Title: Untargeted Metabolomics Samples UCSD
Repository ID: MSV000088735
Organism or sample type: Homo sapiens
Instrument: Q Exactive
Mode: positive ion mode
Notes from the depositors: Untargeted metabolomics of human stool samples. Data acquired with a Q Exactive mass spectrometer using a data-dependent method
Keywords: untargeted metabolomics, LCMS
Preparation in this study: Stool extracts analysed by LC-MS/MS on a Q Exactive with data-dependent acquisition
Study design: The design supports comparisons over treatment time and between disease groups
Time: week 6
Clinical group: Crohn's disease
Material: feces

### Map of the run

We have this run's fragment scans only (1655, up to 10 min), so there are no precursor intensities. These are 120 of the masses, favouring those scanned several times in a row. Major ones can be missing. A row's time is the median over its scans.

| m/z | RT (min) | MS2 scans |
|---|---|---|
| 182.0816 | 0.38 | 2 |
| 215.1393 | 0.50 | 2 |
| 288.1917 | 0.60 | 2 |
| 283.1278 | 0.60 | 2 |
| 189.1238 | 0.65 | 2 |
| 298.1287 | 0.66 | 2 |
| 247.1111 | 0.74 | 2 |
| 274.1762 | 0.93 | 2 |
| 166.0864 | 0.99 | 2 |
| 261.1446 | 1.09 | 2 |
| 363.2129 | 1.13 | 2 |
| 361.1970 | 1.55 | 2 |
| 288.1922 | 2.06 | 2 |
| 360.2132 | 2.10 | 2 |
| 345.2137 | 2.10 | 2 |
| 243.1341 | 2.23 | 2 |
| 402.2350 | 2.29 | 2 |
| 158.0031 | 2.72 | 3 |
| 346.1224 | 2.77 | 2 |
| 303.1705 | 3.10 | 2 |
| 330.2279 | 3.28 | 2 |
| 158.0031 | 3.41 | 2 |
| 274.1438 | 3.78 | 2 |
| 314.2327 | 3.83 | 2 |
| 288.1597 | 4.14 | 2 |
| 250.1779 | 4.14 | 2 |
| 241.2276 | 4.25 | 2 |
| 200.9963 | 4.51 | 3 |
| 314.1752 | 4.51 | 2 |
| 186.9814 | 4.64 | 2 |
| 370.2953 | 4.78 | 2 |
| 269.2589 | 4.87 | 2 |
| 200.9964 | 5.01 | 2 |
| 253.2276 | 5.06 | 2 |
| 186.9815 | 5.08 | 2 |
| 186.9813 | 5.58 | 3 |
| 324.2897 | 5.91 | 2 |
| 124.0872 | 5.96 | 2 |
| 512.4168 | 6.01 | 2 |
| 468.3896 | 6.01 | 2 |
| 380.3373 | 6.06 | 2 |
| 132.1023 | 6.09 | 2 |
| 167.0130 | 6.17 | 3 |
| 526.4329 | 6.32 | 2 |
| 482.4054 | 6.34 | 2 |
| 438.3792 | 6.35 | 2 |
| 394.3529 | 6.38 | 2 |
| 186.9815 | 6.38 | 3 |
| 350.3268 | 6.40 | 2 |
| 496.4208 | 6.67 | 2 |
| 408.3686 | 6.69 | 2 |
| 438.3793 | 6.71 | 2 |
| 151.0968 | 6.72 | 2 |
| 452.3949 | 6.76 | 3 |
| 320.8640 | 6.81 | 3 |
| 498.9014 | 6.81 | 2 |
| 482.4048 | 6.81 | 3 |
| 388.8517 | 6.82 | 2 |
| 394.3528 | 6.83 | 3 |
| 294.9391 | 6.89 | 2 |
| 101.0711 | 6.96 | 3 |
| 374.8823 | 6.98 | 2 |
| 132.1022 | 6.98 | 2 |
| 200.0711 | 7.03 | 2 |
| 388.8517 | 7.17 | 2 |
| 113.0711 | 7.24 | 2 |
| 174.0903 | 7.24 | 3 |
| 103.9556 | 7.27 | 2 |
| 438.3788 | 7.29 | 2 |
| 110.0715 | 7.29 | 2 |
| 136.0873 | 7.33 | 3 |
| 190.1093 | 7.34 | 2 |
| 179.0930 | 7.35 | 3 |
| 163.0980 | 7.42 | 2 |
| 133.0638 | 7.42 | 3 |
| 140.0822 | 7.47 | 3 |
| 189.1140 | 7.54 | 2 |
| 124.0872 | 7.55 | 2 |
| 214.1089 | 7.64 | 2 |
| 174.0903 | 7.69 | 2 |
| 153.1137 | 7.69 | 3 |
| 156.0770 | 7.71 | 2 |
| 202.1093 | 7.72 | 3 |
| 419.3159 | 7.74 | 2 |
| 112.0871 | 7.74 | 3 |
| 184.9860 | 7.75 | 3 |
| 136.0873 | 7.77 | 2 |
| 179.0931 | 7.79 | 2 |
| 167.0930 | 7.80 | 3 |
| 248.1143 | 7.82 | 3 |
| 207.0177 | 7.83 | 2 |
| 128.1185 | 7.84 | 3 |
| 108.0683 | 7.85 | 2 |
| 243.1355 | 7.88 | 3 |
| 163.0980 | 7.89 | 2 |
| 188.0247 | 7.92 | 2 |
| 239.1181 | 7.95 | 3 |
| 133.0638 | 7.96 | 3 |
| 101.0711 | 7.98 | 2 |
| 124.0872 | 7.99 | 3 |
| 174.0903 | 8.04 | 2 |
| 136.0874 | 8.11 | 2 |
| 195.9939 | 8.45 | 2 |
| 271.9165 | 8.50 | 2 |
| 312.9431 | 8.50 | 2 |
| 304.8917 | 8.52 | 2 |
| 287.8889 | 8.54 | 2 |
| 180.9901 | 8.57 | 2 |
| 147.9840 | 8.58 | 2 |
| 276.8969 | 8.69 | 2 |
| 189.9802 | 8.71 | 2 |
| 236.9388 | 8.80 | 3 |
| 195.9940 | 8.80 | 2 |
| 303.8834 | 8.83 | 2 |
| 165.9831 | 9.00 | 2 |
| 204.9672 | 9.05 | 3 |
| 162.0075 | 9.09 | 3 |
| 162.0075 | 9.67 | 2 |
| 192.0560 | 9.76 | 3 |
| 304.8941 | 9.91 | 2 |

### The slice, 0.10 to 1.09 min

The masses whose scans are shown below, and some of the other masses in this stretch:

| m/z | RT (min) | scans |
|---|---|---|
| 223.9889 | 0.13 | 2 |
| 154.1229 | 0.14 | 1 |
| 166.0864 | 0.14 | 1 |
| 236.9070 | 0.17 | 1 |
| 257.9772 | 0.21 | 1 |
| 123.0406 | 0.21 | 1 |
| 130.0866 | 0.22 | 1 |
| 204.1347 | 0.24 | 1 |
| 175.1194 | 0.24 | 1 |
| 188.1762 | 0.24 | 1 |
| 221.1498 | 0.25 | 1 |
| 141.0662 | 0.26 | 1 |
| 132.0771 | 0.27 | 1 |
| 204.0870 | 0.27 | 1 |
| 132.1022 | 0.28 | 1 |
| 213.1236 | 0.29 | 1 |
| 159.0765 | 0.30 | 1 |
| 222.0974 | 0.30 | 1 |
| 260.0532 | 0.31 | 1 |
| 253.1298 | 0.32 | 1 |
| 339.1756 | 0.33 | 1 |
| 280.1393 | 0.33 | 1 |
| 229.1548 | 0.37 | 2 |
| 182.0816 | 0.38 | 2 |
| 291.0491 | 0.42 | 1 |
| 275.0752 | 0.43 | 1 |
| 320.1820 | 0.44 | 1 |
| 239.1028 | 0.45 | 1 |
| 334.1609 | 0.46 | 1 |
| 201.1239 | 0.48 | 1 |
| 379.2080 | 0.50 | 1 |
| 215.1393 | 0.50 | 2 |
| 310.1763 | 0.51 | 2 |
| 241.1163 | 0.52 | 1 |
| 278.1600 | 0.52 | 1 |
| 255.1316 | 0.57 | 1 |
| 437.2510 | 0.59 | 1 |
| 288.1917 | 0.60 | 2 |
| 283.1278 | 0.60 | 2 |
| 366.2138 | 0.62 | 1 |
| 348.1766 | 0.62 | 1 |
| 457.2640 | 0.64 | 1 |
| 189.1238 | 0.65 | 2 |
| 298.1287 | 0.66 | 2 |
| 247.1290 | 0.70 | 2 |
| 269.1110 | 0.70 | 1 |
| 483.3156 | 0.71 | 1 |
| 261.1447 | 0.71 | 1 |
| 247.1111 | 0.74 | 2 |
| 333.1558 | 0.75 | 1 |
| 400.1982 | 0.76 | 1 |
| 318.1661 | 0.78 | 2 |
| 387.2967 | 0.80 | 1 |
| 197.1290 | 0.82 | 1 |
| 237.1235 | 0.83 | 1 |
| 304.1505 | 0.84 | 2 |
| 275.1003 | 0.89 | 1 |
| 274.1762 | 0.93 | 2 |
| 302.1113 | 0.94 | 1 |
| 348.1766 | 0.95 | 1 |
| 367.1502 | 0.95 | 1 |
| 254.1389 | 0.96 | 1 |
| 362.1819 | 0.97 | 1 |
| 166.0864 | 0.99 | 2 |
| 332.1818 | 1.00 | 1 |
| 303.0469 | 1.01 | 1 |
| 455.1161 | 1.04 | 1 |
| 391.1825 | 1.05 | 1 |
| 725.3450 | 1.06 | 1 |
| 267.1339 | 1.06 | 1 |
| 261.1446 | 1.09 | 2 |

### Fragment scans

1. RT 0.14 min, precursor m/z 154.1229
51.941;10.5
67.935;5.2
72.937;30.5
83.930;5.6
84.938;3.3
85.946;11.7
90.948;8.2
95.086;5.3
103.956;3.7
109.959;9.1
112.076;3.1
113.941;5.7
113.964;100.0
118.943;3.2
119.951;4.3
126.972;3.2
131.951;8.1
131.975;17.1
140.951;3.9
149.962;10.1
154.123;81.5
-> Reads as inorganic or metal-containing ion. (p = 0.80)

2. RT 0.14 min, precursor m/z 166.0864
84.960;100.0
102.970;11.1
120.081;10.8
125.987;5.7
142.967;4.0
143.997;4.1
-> Composition C9H12NO2+; not identified further. Much of the strong signal is not assigned to this ion.

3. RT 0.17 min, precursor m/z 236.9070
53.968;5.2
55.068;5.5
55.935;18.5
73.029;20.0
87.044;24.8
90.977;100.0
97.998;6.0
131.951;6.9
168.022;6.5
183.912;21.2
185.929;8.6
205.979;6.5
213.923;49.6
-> Reads as inorganic or metal-containing ion. (p = 0.80)

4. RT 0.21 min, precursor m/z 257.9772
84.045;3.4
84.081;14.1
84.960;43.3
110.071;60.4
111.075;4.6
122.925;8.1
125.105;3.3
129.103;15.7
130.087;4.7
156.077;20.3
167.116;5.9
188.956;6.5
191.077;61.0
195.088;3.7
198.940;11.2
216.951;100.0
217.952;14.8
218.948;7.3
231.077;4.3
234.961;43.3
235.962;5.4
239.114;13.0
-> Reads as inorganic or metal-containing ion. (p = 0.80)

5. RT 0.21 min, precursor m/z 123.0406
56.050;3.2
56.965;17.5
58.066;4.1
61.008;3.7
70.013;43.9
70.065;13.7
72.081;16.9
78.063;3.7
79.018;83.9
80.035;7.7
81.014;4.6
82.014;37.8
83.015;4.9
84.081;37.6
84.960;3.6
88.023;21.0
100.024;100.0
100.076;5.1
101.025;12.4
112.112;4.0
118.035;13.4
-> Likely magnesium adduct ion: MgC4H7N2O+. This scan alone may not settle the call. (p = 0.85)

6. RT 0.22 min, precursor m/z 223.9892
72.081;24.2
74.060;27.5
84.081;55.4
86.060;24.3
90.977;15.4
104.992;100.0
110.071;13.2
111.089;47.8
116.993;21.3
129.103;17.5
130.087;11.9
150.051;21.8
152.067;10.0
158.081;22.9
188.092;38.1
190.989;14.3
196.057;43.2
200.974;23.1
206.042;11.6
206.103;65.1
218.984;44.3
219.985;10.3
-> Reads as inorganic or metal-containing ion. This scan alone may not settle the call. (p = 0.74)

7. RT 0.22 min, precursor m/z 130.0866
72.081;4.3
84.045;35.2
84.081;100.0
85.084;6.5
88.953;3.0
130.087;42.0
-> [M+H]+ of C6H11NO2; best candidate, uncertain: Pipecolic acid, O=C(O)C1CCCCN1. (p = 0.69). Class: Carboxylic acids and derivatives.
Annotated peaks:
  130.087 = precursor
  84.081 = C5H10N+ loss of CH2O2
  84.045 = C4H6NO+ loss of C2H6O
  72.081 = C4H10N+ loss of C2H2O2
Ranked candidates for C6H11NO2 [M+H]+:
  Pipecolic acid, O=C(O)C1CCCCN1 0.69
  not listed 0.31

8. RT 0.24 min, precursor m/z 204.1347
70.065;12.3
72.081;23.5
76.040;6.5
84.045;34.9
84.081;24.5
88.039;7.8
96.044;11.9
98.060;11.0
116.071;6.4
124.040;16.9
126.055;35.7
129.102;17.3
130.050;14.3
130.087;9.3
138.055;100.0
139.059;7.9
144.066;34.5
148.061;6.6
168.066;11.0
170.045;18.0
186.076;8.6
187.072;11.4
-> Likely formula C8H17N3O3 ([M+H]+, ion C8H18N3O3+). This scan alone may not settle the call. (p = 0.77).
Annotated peaks:
  144.066 = C6H10NO3+ loss of C2H8N2
  130.087 = C6H12NO2+ loss of C2H6N2O
  130.050 = C5H8NO3+ loss of C3H10N2
  129.102 = C6H13N2O+ loss of C2H5NO2
  126.055 = C6H8NO2+
  116.071 = C5H10NO2+ loss of C3H8N2O
  98.060 = C5H8NO+
  96.044 = C5H6NO+
  88.039 = C3H6NO2+
  84.081 = C5H10N+
  84.045 = C4H6NO+
  76.040 = C2H6NO2+
  72.081 = C4H10N+
  70.065 = C4H8N+

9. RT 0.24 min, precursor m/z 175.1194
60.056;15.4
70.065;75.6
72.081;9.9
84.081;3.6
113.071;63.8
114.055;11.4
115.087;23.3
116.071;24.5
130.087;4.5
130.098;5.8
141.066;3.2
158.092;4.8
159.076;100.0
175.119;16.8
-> Likely Arginine, NC(N)=NCCCC(N)C(=O)O (C6H14N4O2, [M+H]+). (p = 0.88). Class: Carboxylic acids and derivatives.
Annotated peaks:
  175.119 = precursor
  158.092 = C6H12N3O2+ loss of NH3
  130.098 = C5H12N3O+ loss of CH3NO
  116.071 = C5H10NO2+ (piece *CCCC(N)C(=O)O)
  115.087 = C5H11N2O+ loss of CH4N2O
  114.055 = C5H8NO2+ loss of CH7N3
  113.071 = C5H9N2O+ loss of CH6N2O
  72.081 = C4H10N+
  70.065 = C4H8N+
Ranked candidates for C6H14N4O2 [M+H]+:
  Arginine, NC(N)=NCCCC(N)C(=O)O 0.88
  not listed 0.12

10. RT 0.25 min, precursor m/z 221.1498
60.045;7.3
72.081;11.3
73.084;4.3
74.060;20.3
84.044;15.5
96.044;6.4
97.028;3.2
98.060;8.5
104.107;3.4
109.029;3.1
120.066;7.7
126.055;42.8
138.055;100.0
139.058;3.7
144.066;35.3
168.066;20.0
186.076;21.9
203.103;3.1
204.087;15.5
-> Ion formula probably C9H21N2O4+. Much of the strong signal is not assigned to this ion.

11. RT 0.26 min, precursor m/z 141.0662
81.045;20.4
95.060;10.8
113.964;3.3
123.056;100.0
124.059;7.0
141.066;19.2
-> [M+H]+ of C6H8N2O2; best candidate, uncertain: imidazole propionate, O=C(O)CCc1c[nH]cn1. (p = 0.53).
Annotated peaks:
  141.066 = precursor
  123.056 = C6H7N2O+ loss of H2O
  95.060 = C5H7N2+ loss of CH2O2
  81.045 = C4H5N2+ loss of C2H4O2
Ranked candidates for C6H8N2O2 [M+H]+:
  imidazole propionate, O=C(O)CCc1c[nH]cn1 0.53
  2-(1,2-dihydropyrazin-2-yl)acetic acid, O=C(O)CC1C=NC=CN1 0.05
  not listed 0.42

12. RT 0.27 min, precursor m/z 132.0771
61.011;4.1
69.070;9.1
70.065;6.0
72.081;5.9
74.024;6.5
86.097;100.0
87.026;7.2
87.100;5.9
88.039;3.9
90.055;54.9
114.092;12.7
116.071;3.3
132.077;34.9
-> Composition C4H10N3O2+; not identified further. Much of the strong signal is not assigned to this ion.

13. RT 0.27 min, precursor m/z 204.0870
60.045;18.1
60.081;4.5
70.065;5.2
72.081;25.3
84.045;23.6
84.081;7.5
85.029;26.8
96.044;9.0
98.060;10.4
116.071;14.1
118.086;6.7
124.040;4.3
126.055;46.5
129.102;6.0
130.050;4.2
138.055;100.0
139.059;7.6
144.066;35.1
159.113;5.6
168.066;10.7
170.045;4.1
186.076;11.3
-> [M+H-H2O]+ of C8H15NO6; best candidate, uncertain: N-acetylglucosamine, CC(=O)NC1C(O)OC(CO)C(O)C1O. (p = 0.55). Class: Organooxygen compounds.
Annotated peaks:
  186.076 = C8H12NO4+ loss of H2O
  170.045 = C7H8NO4+
  168.066 = C8H10NO3+ loss of 2 H2O
  144.066 = C6H10NO3+ loss of C2H4O2
  138.055 = C7H8NO2+
  130.050 = C5H8NO3+ loss of C3H6O2
  126.055 = C6H8NO2+ loss of C2H6O3
  124.040 = C6H6NO2+
  118.086 = C5H12NO2+ loss of C3H2O3
  116.071 = C5H10NO2+ loss of C3H4O3
  98.060 = C5H8NO+
  96.044 = C5H6NO+
  85.029 = C4H5O2+
  84.081 = C5H10N+
  84.045 = C4H6NO+
  72.081 = C4H10N+
  70.065 = C4H8N+
  60.081 = C3H10N+
  60.045 = C2H6NO+
Ranked candidates:
  N-acetylglucosamine, CC(=O)NC1C(O)OC(CO)C(O)C1O as [M+H-H2O]+ 0.55
  N-Acetyl-glucopyranosylamine, CC(=O)NC1OC(CO)C(O)C(O)C1O as [M+H-H2O]+ 0.09
  CC1=NC2C(O1)OC(CO)C(O)C2O as [M+H]+ 0.03
  not listed 0.33

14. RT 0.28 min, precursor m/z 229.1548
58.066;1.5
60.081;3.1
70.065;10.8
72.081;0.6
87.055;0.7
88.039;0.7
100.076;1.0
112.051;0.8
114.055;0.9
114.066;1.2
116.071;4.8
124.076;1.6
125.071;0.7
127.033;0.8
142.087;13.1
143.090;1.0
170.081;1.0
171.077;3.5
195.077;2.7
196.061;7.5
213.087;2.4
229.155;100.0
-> [M]+ of C11H21N2O3; best candidate, uncertain: Tmap, CC(C(=O)N1CCCC1C(=O)[O-])[N+](C)(C)C. (p = 0.66).
Annotated peaks:
  229.155 = precursor
  171.077 = C7H11N2O3+ loss of C4H10
  170.081 = C8H12NO3+ loss of C3H9N
  142.087 = C7H12NO2+ loss of C4H9NO
  125.071 = C6H9N2O+
  124.076 = C7H10NO+
  116.071 = C5H10NO2+
  114.055 = C5H8NO2+
  100.076 = C5H10NO+
  88.039 = C3H6NO2+
  87.055 = C3H7N2O+
  72.081 = C4H10N+
  70.065 = C4H8N+
  60.081 = C3H10N+
  58.066 = C3H8N+
Ranked candidates for C11H20N2O3 [M]+:
  Tmap, CC(C(=O)N1CCCC1C(=O)[O-])[N+](C)(C)C 0.66
  not listed 0.34

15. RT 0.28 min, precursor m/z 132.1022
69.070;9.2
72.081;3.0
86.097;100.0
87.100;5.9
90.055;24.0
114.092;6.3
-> Tentatively Leucine, CC(C)CC(N)C(=O)O or a related isomer (C6H13NO2, [M+H]+). (p = 0.54).
Annotated peaks:
  114.092 = C6H12NO+ loss of H2O
  90.055 = C3H8NO2+ loss of C3H6
  86.097 = C5H12N+ loss of CH2O2
  69.070 = C5H9+ loss of CH5NO2

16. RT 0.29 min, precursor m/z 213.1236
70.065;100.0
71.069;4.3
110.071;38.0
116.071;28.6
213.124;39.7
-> Likely formula C10H16N2O3 ([M+H]+, ion C10H17N2O3+). This scan alone may not settle the call. (p = 0.91).
Annotated peaks:
  213.124 = precursor
  116.071 = C5H10NO2+ loss of C5H7NO
  70.065 = C4H8N+
Ranked candidates for C10H16N2O3 [M+H]+:
  Pro-Pro, O=C(O)C1CCCN1C(=O)C1CCCN1 0.37
  not listed 0.63

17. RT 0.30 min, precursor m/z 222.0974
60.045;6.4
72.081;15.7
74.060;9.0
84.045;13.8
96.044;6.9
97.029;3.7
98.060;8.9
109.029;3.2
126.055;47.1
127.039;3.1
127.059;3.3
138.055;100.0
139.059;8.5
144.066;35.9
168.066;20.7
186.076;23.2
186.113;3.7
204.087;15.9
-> Comes out with scan 13, and together they fit one molecule, C8H15NO6, as [M+H-H2O]+ there and [M+H]+ here. [M+H]+ of N-acetylglucosamine (C8H15NO6); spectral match. CC(=O)NC1C(O)OC(CO)C(O)C1O Ambiguous: N-Acetyl-D-Mannosamine (CC(O)=NC(C=O)C(O)C(O)C(O)CO) fits too.
Annotated peaks:
  204.087 = C8H14NO5+ loss of H2O
  186.076 = C8H12NO4+ loss of 2 H2O
  168.066 = C8H10NO3+ loss of 3 H2O
  144.066 = C6H10NO3+ loss of C2H6O3
  138.055 = C7H8NO2+
  127.039 = C6H7O3+
  126.055 = C6H8NO2+
  109.029 = C6H5O2+
  98.060 = C5H8NO+
  97.029 = C5H5O2+
  96.044 = C5H6NO+
  84.045 = C4H6NO+
  60.045 = C2H6NO+

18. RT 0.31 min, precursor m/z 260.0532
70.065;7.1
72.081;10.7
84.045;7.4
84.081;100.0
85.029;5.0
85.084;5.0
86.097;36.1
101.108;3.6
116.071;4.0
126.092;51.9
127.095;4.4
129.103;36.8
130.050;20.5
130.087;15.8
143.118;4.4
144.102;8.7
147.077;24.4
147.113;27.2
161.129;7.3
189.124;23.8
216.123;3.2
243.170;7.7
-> Elutes with scan 17, and the two masses fit one molecule, C8H15NO6, as [M+H]+ there and [M+K]+ here. That would make the ion C8H15KNO6+.
Annotated peaks:
  130.087 = C6H12NO2+
  130.050 = C5H8NO3+
  126.092 = C7H12NO+
  116.071 = C5H10NO2+
  86.097 = C5H12N+
  85.029 = C4H5O2+
  84.081 = C5H10N+
  84.045 = C4H6NO+
  72.081 = C4H10N+
  70.065 = C4H8N+

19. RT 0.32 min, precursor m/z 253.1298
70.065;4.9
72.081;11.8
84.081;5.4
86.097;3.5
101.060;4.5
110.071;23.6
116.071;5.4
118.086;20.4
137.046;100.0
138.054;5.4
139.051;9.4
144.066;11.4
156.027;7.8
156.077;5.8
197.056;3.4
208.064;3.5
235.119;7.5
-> Tentatively Histidylproline, NC(Cc1c[nH]cn1)C(=O)N1CCCC1C(=O)O or a related isomer (C11H16N4O3, [M+H]+). (p = 0.58). Class: Carboxylic acids and derivatives.
Annotated peaks:
  235.119 = C11H15N4O2+ loss of H2O
  156.077 = C6H10N3O2+ loss of C5H7NO
  144.066 = C6H10NO3+
  139.051 = C6H7N2O2+
  137.046 = C5H5N4O+
  118.086 = C5H12NO2+
  116.071 = C5H10NO2+
  110.071 = C5H8N3+
  101.060 = C5H9O2+
  84.081 = C5H10N+
  72.081 = C4H10N+
  70.065 = C4H8N+
Ranked candidates for C11H16N4O3 [M+H]+:
  Histidylproline, NC(Cc1c[nH]cn1)C(=O)N1CCCC1C(=O)O 0.33
  Pro-His, O=C(O)C(Cc1cnc[nH]1)NC(=O)C1CCCN1 0.09
  not listed 0.58

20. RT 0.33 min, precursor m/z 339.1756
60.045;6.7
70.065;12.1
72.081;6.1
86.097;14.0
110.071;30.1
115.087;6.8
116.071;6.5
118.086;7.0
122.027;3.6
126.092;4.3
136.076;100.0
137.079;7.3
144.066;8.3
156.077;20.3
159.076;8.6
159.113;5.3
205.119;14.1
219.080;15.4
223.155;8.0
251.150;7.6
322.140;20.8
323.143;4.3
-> By mass alone: 159.113 C7H15N2O2+, 159.076 C6H11N2O3+, 156.077 C6H10N3O2+, 144.066 C6H10NO3+, 136.076 C8H10NO+, 118.086 C5H12NO2+, 116.071 C5H10NO2+, 115.087 C5H11N2O+, 110.071 C5H8N3+, 86.097 C5H12N+, 72.081 C4H10N+, 70.065 C4H8N+, 60.045 C2H6NO+. Formula: undetermined. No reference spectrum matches.

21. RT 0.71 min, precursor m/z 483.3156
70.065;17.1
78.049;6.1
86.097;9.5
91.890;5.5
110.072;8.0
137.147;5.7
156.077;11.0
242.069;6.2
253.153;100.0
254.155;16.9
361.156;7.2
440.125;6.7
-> Ion formula probably C22H44N4NaO6+. (p = 0.88).
Annotated peaks:
  253.153 = C11H22N2NaO3+
  156.077 = C6H10N3O2+
  110.072 = C5H8N3+
  86.097 = C5H12N+
  70.065 = C4H8N+

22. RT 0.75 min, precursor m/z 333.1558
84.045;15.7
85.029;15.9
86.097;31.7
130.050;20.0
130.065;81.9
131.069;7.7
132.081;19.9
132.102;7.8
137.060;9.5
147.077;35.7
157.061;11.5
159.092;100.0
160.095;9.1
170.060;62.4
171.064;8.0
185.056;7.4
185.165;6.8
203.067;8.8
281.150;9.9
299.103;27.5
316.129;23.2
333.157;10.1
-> Tentatively tryptophylglutamine, NC(=O)CCC(NC(=O)C(N)Cc1c[nH]c2ccccc12)C(=O)O or a related isomer (C16H20N4O4, [M+H]+). (p = 0.53).
Annotated peaks:
  333.157 = precursor
  316.129 = C16H18N3O4+ loss of NH3
  185.056 = C7H9N2O4+
  170.060 = C11H8NO+
  159.092 = C10H11N2+
  157.061 = C6H9N2O3+
  147.077 = C5H11N2O3+
  137.060 = C8H9O2+
  132.102 = C6H14NO2+
  132.081 = C9H10N+
  130.065 = C9H8N+
  130.050 = C5H8NO3+
  86.097 = C5H12N+
  85.029 = C4H5O2+
  84.045 = C4H6NO+

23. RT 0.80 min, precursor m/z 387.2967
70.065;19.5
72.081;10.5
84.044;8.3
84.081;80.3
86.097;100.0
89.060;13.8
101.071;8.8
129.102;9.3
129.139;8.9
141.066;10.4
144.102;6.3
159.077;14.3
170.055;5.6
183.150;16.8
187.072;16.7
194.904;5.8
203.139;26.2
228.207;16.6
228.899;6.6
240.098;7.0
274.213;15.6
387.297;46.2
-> Likely formula C19H38N4O4 ([M+H]+, ion C19H39N4O4+). This scan alone may not settle the call. (p = 0.90).
Annotated peaks:
  387.297 = precursor
  274.213 = C13H28N3O3+
  228.207 = C12H26N3O+
  203.139 = C9H19N2O3+
  187.072 = C7H11N2O4+
  183.150 = C10H19N2O+
  170.055 = C6H8N3O3+
  159.077 = C6H11N2O3+
  144.102 = C7H14NO2+
  141.066 = C6H9N2O2+
  129.139 = C7H17N2+
  129.102 = C6H13N2O+
  101.071 = C4H9N2O+
  86.097 = C5H12N+
  84.081 = C5H10N+
  84.044 = C4H6NO+
  72.081 = C4H10N+
  70.065 = C4H8N+

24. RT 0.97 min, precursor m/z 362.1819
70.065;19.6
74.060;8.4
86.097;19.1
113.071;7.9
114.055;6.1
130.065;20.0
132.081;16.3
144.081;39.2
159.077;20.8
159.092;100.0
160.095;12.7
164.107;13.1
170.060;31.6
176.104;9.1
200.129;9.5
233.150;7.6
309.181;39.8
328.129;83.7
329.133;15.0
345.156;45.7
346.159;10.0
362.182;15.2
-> Ion formula probably C17H24N5O4+. (p = 0.58).
Annotated peaks:
  362.182 = precursor
  345.156 = C17H21N4O4+ loss of NH3
  200.129 = C10H18NO3+
  176.104 = C6H14N3O3+
  170.060 = C11H8NO+
  164.107 = C10H14NO+
  159.092 = C10H11N2+
  159.077 = C6H11N2O3+
  144.081 = C10H10N+
  132.081 = C9H10N+
  130.065 = C9H8N+
  114.055 = C5H8NO2+
  113.071 = C5H9N2O+
  86.097 = C5H12N+
  74.060 = C3H8NO+
  70.065 = C4H8N+
Ranked candidates for C17H23N5O4 [M+H]+:
  NC(=O)NCCCC(NC(=O)C(N)Cc1c[nH]c2ccccc12)C(=O)O (in silico) 0.11
  not listed 0.89

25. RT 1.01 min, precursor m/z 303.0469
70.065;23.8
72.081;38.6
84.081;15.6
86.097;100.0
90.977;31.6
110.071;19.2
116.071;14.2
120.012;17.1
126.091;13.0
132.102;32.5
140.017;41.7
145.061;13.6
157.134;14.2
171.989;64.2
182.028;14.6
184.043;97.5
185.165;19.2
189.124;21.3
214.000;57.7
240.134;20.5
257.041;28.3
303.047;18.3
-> Ion formula probably C11H15N2O4S2+. This spectrum alone may not be enough to confirm it. (p = 0.60).
Annotated peaks:
  303.047 = precursor
  257.041 = C10H13N2O2S2+ loss of CH2O2
  214.000 = C8H8NO2S2+ loss of C3H7NO2
  184.043 = C8H10NO2S+
  182.028 = C8H8NO2S+
  171.989 = C6H6NOS2+
  145.061 = C5H9N2O3+
  140.017 = C6H6NOS+
  126.091 = C7H12NO+
  120.012 = C3H6NO2S+
  116.071 = C5H10NO2+
  86.097 = C5H12N+
  84.081 = C5H10N+
  72.081 = C4H10N+
  70.065 = C4H8N+
Ranked candidates for C11H14N2O4S2 [M+H]+:
  CC(=O)Nc1ccc(O)cc1SSCC(N)C(=O)O (in silico) 0.06
  CC(=O)Nc1ccc(O)c(SSCC(N)C(=O)O)c1 (in silico) 0.05
  not listed 0.89

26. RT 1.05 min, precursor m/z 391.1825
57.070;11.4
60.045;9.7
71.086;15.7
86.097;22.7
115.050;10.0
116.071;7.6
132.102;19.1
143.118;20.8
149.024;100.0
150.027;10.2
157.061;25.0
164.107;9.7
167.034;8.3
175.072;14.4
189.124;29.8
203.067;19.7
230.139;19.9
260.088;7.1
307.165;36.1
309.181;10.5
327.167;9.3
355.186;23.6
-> Likely formula C15H26N4O8 ([M+H]+, ion C15H27N4O8+). (p = 0.72).
Annotated peaks:
  327.167 = C14H23N4O5+ loss of CH2O2 + H2O
  260.088 = C9H14N3O6+
  230.139 = C11H20NO4+
  203.067 = C7H11N2O5+
  189.124 = C8H17N2O3+
  175.072 = C6H11N2O4+
  167.034 = C8H7O4+
  164.107 = C10H14NO+
  157.061 = C6H9N2O3+
  149.024 = C8H5O3+
  143.118 = C7H15N2O+
  132.102 = C6H14NO2+
  116.071 = C5H10NO2+
  115.050 = C4H7N2O2+
  86.097 = C5H12N+
  71.086 = C5H11+
  60.045 = C2H6NO+
  57.070 = C4H9+
Ranked candidates for C15H26N4O8 [M+H]+:
  CCC(C)C(NC(=O)CNC(=O)C(CC(=O)O)NC(=O)C(N)CO)C(=O)O (in silico) 0.07
  CC(C)CC(NC(=O)CNC(=O)C(CC(=O)O)NC(=O)C(N)CO)C(=O)O (in silico) 0.03
  not listed 0.90

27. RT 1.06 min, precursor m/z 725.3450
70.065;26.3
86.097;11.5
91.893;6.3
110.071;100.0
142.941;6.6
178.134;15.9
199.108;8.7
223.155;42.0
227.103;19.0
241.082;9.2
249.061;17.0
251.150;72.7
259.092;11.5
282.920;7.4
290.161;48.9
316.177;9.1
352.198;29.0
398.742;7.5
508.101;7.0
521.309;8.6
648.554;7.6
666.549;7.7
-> By mass alone: 110.071 C5H8N3+, 86.097 C5H12N+, 70.065 C4H8N+. Formula: undetermined. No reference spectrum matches.

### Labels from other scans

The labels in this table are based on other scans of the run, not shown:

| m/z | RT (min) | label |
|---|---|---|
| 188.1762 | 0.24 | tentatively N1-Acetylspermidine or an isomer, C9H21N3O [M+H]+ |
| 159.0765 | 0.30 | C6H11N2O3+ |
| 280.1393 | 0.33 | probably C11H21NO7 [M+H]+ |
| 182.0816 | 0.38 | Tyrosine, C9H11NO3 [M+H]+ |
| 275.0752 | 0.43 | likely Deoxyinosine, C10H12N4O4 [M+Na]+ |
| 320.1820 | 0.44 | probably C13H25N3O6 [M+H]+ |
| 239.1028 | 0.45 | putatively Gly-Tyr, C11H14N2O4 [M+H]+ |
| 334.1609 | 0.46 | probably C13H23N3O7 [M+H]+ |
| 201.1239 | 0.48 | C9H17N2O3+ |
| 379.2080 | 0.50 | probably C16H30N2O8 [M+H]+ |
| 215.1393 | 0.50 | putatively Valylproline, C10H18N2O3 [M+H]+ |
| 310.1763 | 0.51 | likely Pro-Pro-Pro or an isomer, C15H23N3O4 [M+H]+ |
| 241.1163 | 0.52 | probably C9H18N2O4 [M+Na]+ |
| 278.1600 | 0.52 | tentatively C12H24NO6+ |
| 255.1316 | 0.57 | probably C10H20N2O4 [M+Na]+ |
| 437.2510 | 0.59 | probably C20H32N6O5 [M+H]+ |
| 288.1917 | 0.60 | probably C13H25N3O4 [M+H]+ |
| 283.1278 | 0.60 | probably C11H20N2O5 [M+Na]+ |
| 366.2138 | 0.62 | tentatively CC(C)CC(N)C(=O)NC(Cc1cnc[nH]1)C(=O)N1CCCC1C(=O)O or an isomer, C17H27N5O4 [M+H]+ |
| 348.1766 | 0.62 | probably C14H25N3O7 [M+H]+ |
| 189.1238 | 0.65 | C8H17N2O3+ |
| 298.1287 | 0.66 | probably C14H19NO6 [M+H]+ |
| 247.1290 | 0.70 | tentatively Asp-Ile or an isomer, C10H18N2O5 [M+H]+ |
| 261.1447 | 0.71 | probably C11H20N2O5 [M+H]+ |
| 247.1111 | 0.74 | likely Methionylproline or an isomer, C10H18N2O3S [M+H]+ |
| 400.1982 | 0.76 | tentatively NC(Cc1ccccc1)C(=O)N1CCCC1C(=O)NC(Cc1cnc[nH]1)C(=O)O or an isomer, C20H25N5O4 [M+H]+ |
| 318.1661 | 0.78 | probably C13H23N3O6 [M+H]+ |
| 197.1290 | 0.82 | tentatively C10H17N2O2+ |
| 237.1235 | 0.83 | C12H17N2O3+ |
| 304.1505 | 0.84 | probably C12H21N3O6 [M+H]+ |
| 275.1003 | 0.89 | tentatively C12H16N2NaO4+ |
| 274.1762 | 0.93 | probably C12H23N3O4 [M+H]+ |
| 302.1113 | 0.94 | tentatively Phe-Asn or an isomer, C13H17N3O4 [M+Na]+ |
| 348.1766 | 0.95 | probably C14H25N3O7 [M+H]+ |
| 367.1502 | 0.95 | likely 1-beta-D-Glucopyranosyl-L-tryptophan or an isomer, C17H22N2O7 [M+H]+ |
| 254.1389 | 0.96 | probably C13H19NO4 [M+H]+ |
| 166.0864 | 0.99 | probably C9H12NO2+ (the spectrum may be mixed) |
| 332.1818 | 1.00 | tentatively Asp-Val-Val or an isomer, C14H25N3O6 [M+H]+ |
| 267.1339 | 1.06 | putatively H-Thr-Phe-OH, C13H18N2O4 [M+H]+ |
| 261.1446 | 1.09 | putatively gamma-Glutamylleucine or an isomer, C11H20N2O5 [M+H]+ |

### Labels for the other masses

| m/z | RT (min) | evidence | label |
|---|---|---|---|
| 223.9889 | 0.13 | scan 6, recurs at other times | probably an inorganic or metal-containing ion (perhaps background, or a peak's tail) |
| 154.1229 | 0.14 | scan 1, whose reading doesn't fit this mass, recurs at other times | unlabelled (perhaps background, or a peak's tail) |
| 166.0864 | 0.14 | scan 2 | probably C9H12NO2+ (the spectrum may be mixed) |
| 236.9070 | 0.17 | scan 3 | probably an inorganic or metal-containing ion |
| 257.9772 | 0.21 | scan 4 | probably an inorganic or metal-containing ion |
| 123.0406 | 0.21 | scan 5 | probably a magnesium adduct ion |
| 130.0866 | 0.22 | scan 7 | tentatively Pipecolic acid, C6H11NO2 [M+H]+ |
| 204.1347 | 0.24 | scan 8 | probably C8H17N3O3 [M+H]+ |
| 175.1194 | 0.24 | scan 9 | likely Arginine, C6H14N4O2 [M+H]+ |
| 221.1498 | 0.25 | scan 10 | tentatively C9H21N2O4+ (the spectrum may be mixed) |
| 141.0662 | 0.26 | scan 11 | tentatively imidazole propionate, C6H8N2O2 [M+H]+ |
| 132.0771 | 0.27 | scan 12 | probably C4H10N3O2+ (the spectrum may be mixed) |
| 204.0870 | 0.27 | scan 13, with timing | probably [M+H-H2O]+ of the molecule that gives 222.0974 (putatively N-acetylglucosamine or an isomer) |
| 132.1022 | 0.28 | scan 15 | tentatively Leucine or an isomer, C6H13NO2 [M+H]+ |
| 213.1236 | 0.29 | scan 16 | probably C10H16N2O3 [M+H]+ |
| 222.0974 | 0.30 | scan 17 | putatively N-acetylglucosamine or an isomer, C8H15NO6 [M+H]+ |
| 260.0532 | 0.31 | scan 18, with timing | probably [M+K]+ of the molecule that gives 222.0974 (putatively N-acetylglucosamine or an isomer) |
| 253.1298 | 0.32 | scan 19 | tentatively Histidylproline or an isomer, C11H16N4O3 [M+H]+ |
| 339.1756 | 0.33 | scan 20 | unlabelled |
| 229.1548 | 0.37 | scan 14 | tentatively Tmap, C11H21N2O3 [M]+ |
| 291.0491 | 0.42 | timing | probably [M+K]+ of the molecule that gives 275.0752 (likely Deoxyinosine) |
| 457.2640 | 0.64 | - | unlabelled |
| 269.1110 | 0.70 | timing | probably [M+Na]+ of the molecule that gives 247.1290 (tentatively Asp-Ile or an isomer) |
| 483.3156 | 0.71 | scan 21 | tentatively C22H44N4NaO6+ |
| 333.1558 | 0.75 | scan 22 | tentatively tryptophylglutamine or an isomer, C16H20N4O4 [M+H]+ |
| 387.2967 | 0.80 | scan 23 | probably C19H38N4O4 [M+H]+ |
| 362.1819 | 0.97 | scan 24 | tentatively C17H24N5O4+ |
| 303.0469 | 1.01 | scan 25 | tentatively C11H15N2O4S2+ |
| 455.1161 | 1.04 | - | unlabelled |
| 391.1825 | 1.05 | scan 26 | probably C15H26N4O8 [M+H]+ |
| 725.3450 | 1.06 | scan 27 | unlabelled |

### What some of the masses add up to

- At 0.30 min, 3 masses probably come from one molecule, putatively N-acetylglucosamine or an isomer (C8H15NO6): 222.0974 [M+H]+, 260.0532 [M+K]+ and 204.0870 [M+H-H2O]+.
- At 0.43 min, 2 masses probably come from one molecule, likely Deoxyinosine (C10H12N4O4): 275.0752 [M+Na]+ and 291.0491 [M+K]+.
- At 0.70 min, 2 masses probably come from one molecule, tentatively Asp-Ile or an isomer (C10H18N2O5): 247.1290 [M+H]+ and 269.1110 [M+Na]+.